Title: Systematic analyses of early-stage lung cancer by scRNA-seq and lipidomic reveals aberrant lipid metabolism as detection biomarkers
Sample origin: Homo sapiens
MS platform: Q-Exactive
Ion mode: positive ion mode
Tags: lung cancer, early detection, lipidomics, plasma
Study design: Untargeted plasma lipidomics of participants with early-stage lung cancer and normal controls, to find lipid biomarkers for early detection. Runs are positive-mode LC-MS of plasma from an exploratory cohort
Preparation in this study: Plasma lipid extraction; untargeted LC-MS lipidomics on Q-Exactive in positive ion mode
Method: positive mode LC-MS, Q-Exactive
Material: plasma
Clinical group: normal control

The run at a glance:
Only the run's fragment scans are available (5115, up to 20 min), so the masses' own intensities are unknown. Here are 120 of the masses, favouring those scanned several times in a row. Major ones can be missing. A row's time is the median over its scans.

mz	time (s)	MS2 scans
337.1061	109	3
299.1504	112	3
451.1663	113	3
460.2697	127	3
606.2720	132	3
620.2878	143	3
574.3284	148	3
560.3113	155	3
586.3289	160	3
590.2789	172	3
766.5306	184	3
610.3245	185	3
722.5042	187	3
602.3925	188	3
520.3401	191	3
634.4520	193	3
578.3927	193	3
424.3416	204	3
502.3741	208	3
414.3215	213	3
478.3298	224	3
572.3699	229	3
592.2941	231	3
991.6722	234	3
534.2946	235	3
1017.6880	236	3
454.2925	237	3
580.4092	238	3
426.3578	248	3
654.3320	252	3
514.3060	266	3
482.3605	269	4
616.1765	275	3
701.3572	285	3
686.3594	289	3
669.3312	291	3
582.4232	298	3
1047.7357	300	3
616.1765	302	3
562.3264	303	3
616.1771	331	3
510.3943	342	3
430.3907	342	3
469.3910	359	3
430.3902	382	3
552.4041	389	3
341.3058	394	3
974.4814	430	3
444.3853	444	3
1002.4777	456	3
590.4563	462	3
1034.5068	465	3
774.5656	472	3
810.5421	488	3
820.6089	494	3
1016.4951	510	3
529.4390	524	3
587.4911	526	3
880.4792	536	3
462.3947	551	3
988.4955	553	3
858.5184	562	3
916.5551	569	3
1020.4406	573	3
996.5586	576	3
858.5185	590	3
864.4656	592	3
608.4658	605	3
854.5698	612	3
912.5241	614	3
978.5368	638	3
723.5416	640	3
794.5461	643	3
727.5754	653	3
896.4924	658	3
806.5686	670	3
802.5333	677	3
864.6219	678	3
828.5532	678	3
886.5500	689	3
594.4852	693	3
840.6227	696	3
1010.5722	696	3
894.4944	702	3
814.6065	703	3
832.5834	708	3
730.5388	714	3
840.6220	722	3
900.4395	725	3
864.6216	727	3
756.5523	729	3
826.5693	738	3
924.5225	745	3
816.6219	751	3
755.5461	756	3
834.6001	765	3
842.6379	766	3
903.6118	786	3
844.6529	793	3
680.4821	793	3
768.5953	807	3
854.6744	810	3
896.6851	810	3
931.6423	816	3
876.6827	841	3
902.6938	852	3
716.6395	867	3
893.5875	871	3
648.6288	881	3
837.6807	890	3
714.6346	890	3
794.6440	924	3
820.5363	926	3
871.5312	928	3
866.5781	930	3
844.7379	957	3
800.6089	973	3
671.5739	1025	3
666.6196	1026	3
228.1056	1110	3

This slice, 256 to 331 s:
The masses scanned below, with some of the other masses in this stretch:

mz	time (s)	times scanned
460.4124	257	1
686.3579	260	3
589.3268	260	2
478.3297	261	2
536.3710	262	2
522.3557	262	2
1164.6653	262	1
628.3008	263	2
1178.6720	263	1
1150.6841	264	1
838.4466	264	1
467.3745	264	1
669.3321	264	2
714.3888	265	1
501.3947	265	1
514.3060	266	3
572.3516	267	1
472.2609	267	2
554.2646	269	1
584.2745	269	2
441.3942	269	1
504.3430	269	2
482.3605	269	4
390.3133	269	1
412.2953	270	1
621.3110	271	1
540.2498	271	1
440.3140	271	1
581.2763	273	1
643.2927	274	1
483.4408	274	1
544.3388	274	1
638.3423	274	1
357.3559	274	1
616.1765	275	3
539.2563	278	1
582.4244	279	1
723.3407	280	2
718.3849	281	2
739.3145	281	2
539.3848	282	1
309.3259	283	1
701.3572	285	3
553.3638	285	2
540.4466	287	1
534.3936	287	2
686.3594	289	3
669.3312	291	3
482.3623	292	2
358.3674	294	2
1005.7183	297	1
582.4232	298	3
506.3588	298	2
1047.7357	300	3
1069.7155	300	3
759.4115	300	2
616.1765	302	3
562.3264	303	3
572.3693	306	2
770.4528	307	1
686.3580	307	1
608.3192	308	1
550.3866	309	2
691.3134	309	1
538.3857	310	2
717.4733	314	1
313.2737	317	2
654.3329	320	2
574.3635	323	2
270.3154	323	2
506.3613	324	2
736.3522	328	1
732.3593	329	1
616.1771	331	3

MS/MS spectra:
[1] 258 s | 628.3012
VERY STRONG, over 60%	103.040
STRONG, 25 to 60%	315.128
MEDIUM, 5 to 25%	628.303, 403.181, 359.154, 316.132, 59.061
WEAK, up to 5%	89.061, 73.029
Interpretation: Low-mass fragments fit 103.040 C4H7O3+, 59.061 C2H7N2+. No formula scored well. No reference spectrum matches.

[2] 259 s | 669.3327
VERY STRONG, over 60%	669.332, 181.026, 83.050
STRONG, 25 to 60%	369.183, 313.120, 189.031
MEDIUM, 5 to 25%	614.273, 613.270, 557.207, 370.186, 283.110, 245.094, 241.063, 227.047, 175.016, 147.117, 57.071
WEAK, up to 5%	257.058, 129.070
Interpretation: Likely formula C34H54O9P2 ([M+H]+, ion C34H55O9P2+). Estimated probability 0.85.
Assigned peaks:
m/z 669.332 C34H55O9P2+ (precursor)
m/z 613.270 C30H47O9P2+
m/z 557.207 C26H39O9P2+
m/z 369.183 C19H30O5P+
m/z 313.120 C15H22O5P+
m/z 283.110 C14H20O4P+
m/z 257.058 C11H14O5P+
m/z 245.094 C11H18O4P+
m/z 241.063 C11H14O4P+
m/z 227.047 C10H12O4P+
m/z 189.031 C7H10O4P+
m/z 181.026 C5H10O5P+
m/z 175.016 C6H8O4P+
m/z 147.117 C11H15+
m/z 129.070 C10H9+
m/z 83.050 C5H7O+
m/z 57.071 C4H9+
Chance of each structure for C34H54O9P2 [M+H]+:
0.19 COP(=O)(OCC1(CO)COP(=O)(Oc2ccc(C(C)(C)C)cc2C(C)(C)C)OC1)Oc1ccc(C(C)(C)C)cc1C(C)(C)C (in silico)
0.81 something else

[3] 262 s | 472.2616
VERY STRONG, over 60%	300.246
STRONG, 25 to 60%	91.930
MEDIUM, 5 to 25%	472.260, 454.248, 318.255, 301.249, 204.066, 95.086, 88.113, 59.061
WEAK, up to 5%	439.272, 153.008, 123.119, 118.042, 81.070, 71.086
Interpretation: Low-mass fragments fit 95.086 C7H11+, 88.113 C5H14N+, 59.061 C2H7N2+. No formula scored well. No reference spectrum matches.

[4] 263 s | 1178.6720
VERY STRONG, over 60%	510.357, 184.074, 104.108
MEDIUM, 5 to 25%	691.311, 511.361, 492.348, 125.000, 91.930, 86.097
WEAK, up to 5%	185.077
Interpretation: Low-mass fragments fit 104.108 C5H14NO+, 86.097 C5H12N+. Commonly read as 104.108 (choline), though other structures fit. No formula scored well. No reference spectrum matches.

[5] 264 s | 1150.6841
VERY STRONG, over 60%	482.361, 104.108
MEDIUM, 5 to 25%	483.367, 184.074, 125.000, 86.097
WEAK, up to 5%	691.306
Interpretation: Low-mass fragments fit 104.108 C5H14NO+, 86.097 C5H12N+. Commonly read as 104.108 (choline), though other structures fit. No formula scored well. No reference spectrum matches.

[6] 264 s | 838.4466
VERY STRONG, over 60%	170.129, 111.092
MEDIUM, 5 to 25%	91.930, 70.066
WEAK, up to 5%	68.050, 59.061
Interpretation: Low-mass fragments fit 111.092 C6H11N2+, 70.066 C4H8N+. No formula scored well. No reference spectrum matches.

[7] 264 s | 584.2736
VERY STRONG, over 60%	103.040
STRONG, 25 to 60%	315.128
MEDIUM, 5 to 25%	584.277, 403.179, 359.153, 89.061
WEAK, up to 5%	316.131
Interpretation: Tentative composition C27H48Cl2NO8+. Estimated probability 0.65.
Assigned peaks:
m/z 584.277 C27H48Cl2NO8+ (precursor)
m/z 359.153 C19H29Cl2O2+
m/z 315.128 C17H25Cl2O+
m/z 103.040 C4H7O3+
Chance of each structure for C27H44Cl2O8 [M+NH4]+:
0.08 CCCCCCCCCc1cc(Cl)c(OCCOCCOCCOCCOCCOCC(=O)O)c(Cl)c1 (in silico)
0.03 CCCCCCCCCc1ccc(OCCOCCOCCOCCOCCOCC(=O)O)c(Cl)c1Cl (in silico)
0.89 something else

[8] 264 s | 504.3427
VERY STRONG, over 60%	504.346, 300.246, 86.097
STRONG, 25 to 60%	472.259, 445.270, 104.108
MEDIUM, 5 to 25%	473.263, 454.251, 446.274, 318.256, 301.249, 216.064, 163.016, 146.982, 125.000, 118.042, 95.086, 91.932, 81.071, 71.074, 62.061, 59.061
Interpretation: A weak lead: LPC O-16:0, C24H52NO6P, [M+Na]+. Estimated probability 0.67.
Assigned peaks:
m/z 504.346 C24H52NNaO6P+ (precursor)
m/z 445.270 C21H43NaO6P+
m/z 146.982 C2H5NaO4P+
m/z 104.108 C5H14NO+
m/z 95.086 C7H11+
m/z 86.097 C5H12N+
m/z 81.071 C6H9+
m/z 62.061 C2H8NO+

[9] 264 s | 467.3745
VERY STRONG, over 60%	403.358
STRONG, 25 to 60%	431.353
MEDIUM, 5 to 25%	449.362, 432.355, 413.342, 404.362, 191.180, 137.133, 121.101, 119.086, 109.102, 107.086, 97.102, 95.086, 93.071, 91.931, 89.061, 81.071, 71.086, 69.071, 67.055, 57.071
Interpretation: Tentative composition C28H51O5+. This scan alone may not settle the call. Estimated probability 0.70.
Assigned peaks:
m/z 449.362 C28H49O4+
m/z 431.353 C28H47O3+
m/z 413.342 C28H45O2+
m/z 403.358 C27H47O2+
m/z 191.180 C14H23+
m/z 137.133 C10H17+
m/z 121.101 C9H13+
m/z 119.086 C9H11+
m/z 109.102 C8H13+
m/z 107.086 C8H11+
m/z 97.102 C7H13+
m/z 95.086 C7H11+
m/z 93.071 C7H9+
m/z 81.071 C6H9+
m/z 71.086 C5H11+
m/z 69.071 C5H9+
m/z 67.055 C5H7+
m/z 57.071 C4H9+

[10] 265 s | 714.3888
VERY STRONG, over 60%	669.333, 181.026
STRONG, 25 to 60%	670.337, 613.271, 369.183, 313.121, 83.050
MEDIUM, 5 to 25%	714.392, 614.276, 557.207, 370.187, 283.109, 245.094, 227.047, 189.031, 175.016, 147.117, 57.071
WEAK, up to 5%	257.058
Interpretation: Precursor loses C2H7N to 669.333. Low-mass fragments fit 57.071 C4H9+. No formula scored well. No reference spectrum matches.

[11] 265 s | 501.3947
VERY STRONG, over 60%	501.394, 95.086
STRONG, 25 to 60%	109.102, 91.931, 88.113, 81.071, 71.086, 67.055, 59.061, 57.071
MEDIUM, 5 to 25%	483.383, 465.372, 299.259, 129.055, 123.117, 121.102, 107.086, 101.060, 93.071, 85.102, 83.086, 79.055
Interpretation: Composition C32H53O4+; not identified further. This scan alone may not settle the call. Estimated probability 0.95.
Assigned peaks:
m/z 501.394 C32H53O4+ (precursor)
m/z 483.383 C32H51O3+
m/z 465.372 C32H49O2+
m/z 299.259 C18H35O3+
m/z 129.055 C6H9O3+
m/z 123.117 C9H15+
m/z 121.102 C9H13+
m/z 109.102 C8H13+
m/z 107.086 C8H11+
m/z 101.060 C5H9O2+
m/z 95.086 C7H11+
m/z 93.071 C7H9+
m/z 85.102 C6H13+
m/z 83.086 C6H11+
m/z 81.071 C6H9+
m/z 79.055 C6H7+
m/z 71.086 C5H11+
m/z 67.055 C5H7+
m/z 57.071 C4H9+

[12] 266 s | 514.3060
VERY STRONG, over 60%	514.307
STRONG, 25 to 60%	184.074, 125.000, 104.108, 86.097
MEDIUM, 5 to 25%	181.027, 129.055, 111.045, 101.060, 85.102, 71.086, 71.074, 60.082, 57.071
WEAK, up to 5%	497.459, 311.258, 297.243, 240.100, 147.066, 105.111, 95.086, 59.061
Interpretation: Low-mass fragments fit 104.108 C5H14NO+, 86.097 C5H12N+, 85.102 C6H13+, 71.086 C5H11+, 60.082 C3H10N+, 57.071 C4H9+. Commonly read as 104.108 (choline), though other structures fit. Candidate ion formulas, none certain: C23H50NO7P2+, score 0.08. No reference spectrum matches.

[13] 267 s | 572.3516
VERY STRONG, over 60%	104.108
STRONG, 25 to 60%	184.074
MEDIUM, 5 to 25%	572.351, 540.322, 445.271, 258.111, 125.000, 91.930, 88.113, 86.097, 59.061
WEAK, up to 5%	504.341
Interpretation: A weak lead: LPC O-20:2, C28H56NO6P, [M+K]+. Estimated probability 0.57.
Assigned peaks:
m/z 572.351 C28H56KNO6P+ (precursor)
m/z 540.322 C27H52KNO5P+
m/z 104.108 C5H14NO+
m/z 88.113 C5H14N+
m/z 86.097 C5H12N+

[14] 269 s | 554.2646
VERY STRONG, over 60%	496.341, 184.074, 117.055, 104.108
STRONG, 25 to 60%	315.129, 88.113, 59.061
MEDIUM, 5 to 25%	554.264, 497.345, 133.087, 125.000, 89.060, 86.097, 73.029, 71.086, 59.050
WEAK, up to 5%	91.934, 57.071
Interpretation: Low-mass fragments fit 117.055 C5H9O3+, 104.108 C5H14NO+, 89.060 C4H9O2+, 88.113 C5H14N+, 86.097 C5H12N+, 73.029 C3H5O2+, 71.086 C5H11+, 59.061 C2H7N2+, 59.050 C3H7O+. Commonly read as 104.108 (choline), 89.060 (polyethylene glycol unit), though other structures fit. No formula scored well. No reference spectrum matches.

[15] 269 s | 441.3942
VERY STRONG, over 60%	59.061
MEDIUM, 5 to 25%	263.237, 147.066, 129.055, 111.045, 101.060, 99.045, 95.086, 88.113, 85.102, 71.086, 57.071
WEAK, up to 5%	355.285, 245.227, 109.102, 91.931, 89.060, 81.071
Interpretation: Likely formula C27H52O4 ([M+H]+, ion C27H53O4+). Estimated probability 0.86.
Assigned peaks:
m/z 355.285 C21H39O4+
m/z 147.066 C6H11O4+
m/z 129.055 C6H9O3+
m/z 111.045 C6H7O2+
m/z 109.102 C8H13+
m/z 101.060 C5H9O2+
m/z 99.045 C5H7O2+
m/z 95.086 C7H11+
m/z 85.102 C6H13+
m/z 81.071 C6H9+
m/z 71.086 C5H11+
m/z 57.071 C4H9+

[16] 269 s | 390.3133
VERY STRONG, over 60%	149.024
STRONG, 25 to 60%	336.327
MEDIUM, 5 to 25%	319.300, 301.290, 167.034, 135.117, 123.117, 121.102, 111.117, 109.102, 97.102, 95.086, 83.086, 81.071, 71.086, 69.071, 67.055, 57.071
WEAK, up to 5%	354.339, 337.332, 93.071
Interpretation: Low-mass fragments fit 135.117 C10H15+, 123.117 C9H15+, 121.102 C9H13+, 111.117 C8H15+, 109.102 C8H13+, 97.102 C7H13+, 95.086 C7H11+, 83.086 C6H11+, 81.071 C6H9+, 71.086 C5H11+, 69.071 C5H9+, 67.055 C5H7+, 57.071 C4H9+. Candidate ion formulas, none certain: C21H45NO3P+, score 0.46. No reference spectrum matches.

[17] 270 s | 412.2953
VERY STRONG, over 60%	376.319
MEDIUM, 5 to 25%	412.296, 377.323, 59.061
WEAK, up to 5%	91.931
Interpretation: Precursor loses HCl to 376.319. Low-mass fragments fit 59.061 C2H7N2+. No formula scored well. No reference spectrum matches.

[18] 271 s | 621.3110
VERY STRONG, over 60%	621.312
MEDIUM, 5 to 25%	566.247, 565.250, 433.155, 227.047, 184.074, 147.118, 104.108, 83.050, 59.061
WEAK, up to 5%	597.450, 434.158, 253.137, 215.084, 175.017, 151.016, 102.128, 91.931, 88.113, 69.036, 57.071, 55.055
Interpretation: Tentative composition C33H51O7P2+. Estimated probability 0.58.
Assigned peaks:
m/z 621.312 C33H51O7P2+ (precursor)
m/z 565.250 C29H43O7P2+
m/z 433.155 C19H31O7P2+
m/z 227.047 C10H12O4P+
m/z 215.084 C10H16O3P+
m/z 175.017 C6H8O4P+
m/z 151.016 C4H8O4P+
m/z 147.118 C11H15+
m/z 83.050 C5H7O+
m/z 57.071 C4H9+
m/z 55.055 C4H7+

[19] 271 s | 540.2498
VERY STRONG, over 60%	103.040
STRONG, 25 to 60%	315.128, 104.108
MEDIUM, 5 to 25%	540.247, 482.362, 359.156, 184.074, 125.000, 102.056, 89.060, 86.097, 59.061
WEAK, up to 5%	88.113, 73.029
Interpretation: Tentative composition C25H44Cl2NO7+. Estimated probability 0.64.
Assigned peaks:
m/z 540.247 C25H44Cl2NO7+ (precursor)
m/z 359.156 C19H29Cl2O2+
m/z 315.128 C17H25Cl2O+
m/z 125.000 C3H6ClO3+
m/z 103.040 C4H7O3+
m/z 73.029 C3H5O2+

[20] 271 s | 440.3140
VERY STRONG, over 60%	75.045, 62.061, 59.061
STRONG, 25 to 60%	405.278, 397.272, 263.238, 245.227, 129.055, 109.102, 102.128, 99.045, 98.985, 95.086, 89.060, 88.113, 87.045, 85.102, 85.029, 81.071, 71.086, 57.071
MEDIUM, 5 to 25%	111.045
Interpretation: Tentative composition C21H47NO6P+. This scan alone may not settle the call. Estimated probability 0.65.
Assigned peaks:
m/z 405.278 C21H42O5P+
m/z 397.272 C19H42O6P+
m/z 263.238 C18H31O+
m/z 245.227 C18H29+
m/z 129.055 C6H9O3+
m/z 111.045 C6H7O2+
m/z 109.102 C8H13+
m/z 99.045 C5H7O2+
m/z 98.985 H4O4P+
m/z 95.086 C7H11+
m/z 87.045 C4H7O2+
m/z 85.102 C6H13+
m/z 85.029 C4H5O2+
m/z 81.071 C6H9+
m/z 75.045 C3H7O2+
m/z 71.086 C5H11+
m/z 57.071 C4H9+

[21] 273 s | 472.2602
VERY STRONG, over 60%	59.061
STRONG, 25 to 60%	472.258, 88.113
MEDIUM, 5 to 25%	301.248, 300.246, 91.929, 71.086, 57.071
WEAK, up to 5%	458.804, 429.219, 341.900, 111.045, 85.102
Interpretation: Low-mass fragments fit 88.113 C5H14N+, 71.086 C5H11+, 59.061 C2H7N2+, 57.071 C4H9+. No formula scored well. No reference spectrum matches.

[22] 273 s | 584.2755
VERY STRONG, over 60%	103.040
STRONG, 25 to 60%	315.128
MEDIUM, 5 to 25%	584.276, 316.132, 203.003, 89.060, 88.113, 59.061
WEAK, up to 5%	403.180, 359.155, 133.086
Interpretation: Tentative composition C27H48Cl2NO8+. Estimated probability 0.65.
Assigned peaks:
m/z 584.276 C27H48Cl2NO8+ (precursor)
m/z 403.180 C21H33Cl2O3+
m/z 359.155 C19H29Cl2O2+
m/z 315.128 C17H25Cl2O+
m/z 203.003 C9H9Cl2O+
m/z 103.040 C4H7O3+
Chance of each structure for C27H44Cl2O8 [M+NH4]+:
0.08 CCCCCCCCCc1cc(Cl)c(OCCOCCOCCOCCOCCOCC(=O)O)c(Cl)c1 (in silico)
0.03 CCCCCCCCCc1ccc(OCCOCCOCCOCCOCCOCC(=O)O)c(Cl)c1Cl (in silico)
0.89 something else

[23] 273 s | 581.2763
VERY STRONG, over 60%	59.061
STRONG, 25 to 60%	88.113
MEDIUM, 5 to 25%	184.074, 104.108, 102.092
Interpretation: Low-mass fragments fit 104.108 C5H14NO+, 88.113 C5H14N+, 59.061 C2H7N2+. No formula scored well. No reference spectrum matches.

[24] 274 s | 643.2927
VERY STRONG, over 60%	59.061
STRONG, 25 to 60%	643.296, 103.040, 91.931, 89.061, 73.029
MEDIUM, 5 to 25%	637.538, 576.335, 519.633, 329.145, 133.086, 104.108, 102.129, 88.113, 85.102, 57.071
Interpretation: Low-mass fragments fit 104.108 C5H14NO+, 103.040 C4H7O3+, 102.129 C6H16N+, 89.061 C4H9O2+, 88.113 C5H14N+, 85.102 C6H13+, 73.029 C3H5O2+, 59.061 C2H7N2+, 57.071 C4H9+. Commonly read as 89.061 (polyethylene glycol unit), though other structures fit. No formula scored well. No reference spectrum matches.

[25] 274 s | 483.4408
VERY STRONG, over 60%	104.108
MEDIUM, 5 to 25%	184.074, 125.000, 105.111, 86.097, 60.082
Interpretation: Low-mass fragments fit 104.108 C5H14NO+, 86.097 C5H12N+, 60.082 C3H10N+. Commonly read as 104.108 (choline), though other structures fit. No formula scored well. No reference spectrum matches.

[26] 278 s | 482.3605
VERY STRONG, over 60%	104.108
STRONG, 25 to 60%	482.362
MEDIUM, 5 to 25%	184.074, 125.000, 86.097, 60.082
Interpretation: This mass peaks at the same time as that of scan 8, and together they fit one molecule, C24H52NO6P, as [M+Na]+ there and [M+H]+ here. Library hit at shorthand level: LPC O-16:0 | C24H52NO6P | [M+H]+.
Assigned peaks:
m/z 482.362 C24H53NO6P+ (precursor)
m/z 125.000 C2H6O4P+
m/z 104.108 C5H14NO+
m/z 86.097 C5H12N+
m/z 60.082 C3H10N+

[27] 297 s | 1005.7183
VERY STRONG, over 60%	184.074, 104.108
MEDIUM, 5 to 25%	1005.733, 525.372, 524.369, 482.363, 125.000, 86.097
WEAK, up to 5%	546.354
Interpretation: Low-mass fragments fit 104.108 C5H14NO+, 86.097 C5H12N+. Commonly read as 104.108 (choline), though other structures fit. No formula scored well. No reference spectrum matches.

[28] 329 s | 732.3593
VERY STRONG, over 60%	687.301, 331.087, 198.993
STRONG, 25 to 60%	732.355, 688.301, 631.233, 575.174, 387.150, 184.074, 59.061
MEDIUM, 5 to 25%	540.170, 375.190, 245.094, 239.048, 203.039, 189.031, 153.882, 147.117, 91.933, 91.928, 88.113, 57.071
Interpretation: Precursor loses C2H7N to 687.301. Low-mass fragments fit 88.113 C5H14N+, 59.061 C2H7N2+, 57.071 C4H9+. No formula scored well. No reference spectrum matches.

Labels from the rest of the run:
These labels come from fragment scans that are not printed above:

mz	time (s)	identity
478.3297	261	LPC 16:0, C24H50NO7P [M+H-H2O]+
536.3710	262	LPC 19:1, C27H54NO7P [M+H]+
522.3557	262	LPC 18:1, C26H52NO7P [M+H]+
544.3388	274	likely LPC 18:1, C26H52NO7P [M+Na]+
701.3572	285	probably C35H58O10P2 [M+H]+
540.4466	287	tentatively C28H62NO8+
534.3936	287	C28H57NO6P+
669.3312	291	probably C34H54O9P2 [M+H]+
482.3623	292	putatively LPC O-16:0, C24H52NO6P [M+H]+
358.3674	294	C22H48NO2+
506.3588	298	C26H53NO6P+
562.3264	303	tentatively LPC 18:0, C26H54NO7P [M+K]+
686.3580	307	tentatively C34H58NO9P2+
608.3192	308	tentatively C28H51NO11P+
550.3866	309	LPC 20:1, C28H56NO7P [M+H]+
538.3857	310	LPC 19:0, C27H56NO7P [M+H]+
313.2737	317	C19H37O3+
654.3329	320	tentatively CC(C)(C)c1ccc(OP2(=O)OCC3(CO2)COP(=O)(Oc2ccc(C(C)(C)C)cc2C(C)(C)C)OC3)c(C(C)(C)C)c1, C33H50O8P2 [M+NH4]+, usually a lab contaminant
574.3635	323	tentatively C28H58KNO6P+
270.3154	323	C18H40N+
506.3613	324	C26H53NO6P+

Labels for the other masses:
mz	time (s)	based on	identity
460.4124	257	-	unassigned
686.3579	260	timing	probably [M+NH4]+ of the molecule that gives 669.3321 (C34H54O9P2)
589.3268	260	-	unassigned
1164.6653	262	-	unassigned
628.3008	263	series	probably a PEG-type polymer or detergent, one of a series with steps of C2H4O
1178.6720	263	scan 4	unassigned
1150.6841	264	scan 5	unassigned
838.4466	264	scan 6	unassigned
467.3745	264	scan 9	tentatively C28H51O5+
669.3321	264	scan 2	probably C34H54O9P2 [M+H]+
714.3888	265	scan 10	unassigned
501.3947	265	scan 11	probably C32H53O4+
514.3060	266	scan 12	unassigned
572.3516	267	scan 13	tentatively LPC O-20:2, C28H56NO6P [M+K]+
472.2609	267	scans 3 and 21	unassigned
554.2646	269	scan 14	unassigned
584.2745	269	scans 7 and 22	tentatively C27H48Cl2NO8+, in a PEG-type series, so probably a contaminant
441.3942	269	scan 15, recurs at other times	probably C27H52O4 [M+H]+ (perhaps background, or a peak's tail)
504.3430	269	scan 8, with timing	probably [M+Na]+ of the molecule that gives 482.3605 (putatively LPC O-16:0)
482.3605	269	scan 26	putatively LPC O-16:0, C24H52NO6P [M+H]+
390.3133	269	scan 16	unassigned
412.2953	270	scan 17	unassigned
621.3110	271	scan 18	tentatively C33H51O7P2+
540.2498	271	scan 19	tentatively C25H44Cl2NO7+, in a PEG-type series, so probably a contaminant
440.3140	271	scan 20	tentatively C21H47NO6P+
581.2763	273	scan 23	unassigned
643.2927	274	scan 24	unassigned
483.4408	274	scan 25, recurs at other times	unassigned (perhaps background, or a peak's tail)
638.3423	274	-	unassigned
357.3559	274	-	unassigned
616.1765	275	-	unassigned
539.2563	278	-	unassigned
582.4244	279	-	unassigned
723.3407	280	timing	probably [M+Na]+ of the molecule that gives 701.3572 (C35H58O10P2)
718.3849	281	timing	probably [M+NH4]+ of the molecule that gives 701.3572 (C35H58O10P2)
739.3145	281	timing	probably [M+K]+ of the molecule that gives 701.3572 (C35H58O10P2)
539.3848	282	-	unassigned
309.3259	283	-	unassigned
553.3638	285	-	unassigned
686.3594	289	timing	probably [M+NH4]+ of the molecule that gives 669.3312 (C34H54O9P2)
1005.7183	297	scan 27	unassigned
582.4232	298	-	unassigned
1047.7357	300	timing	probably [2M+H]+ of the molecule that gives 562.3264 (tentatively LPC 18:0)
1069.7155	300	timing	probably [2M+Na]+ of the molecule that gives 562.3264 (tentatively LPC 18:0)
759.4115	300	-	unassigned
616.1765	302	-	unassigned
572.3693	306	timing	probably [M+Na]+ of the molecule that gives 550.3866 (LPC 20:1)
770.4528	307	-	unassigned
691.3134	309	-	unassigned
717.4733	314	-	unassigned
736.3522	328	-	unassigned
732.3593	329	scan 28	unassigned
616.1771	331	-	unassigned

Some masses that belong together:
- At 264 s, 2 masses probably come from one molecule, C34H54O9P2: 669.3321 [M+H]+ and 686.3579 [M+NH4]+.
- At 269 s, 2 masses probably come from one molecule, putatively LPC O-16:0 (C24H52NO6P): 482.3605 [M+H]+ and 504.3430 [M+Na]+.
- At 285 s, 4 masses probably come from one molecule, C35H58O10P2: 701.3572 [M+H]+, 723.3407 [M+Na]+, 718.3849 [M+NH4]+ and 739.3145 [M+K]+.
- At 291 s, 2 masses probably come from one molecule, C34H54O9P2: 669.3312 [M+H]+ and 686.3594 [M+NH4]+.
- At 303 s, 3 masses probably come from one molecule, tentatively LPC 18:0 (C26H54NO7P): 562.3264 [M+K]+, 1047.7357 [2M+H]+ and 1069.7155 [2M+Na]+.
- At 309 s, 2 masses probably come from one molecule, LPC 20:1 (C28H56NO7P): 550.3866 [M+H]+ and 572.3693 [M+Na]+.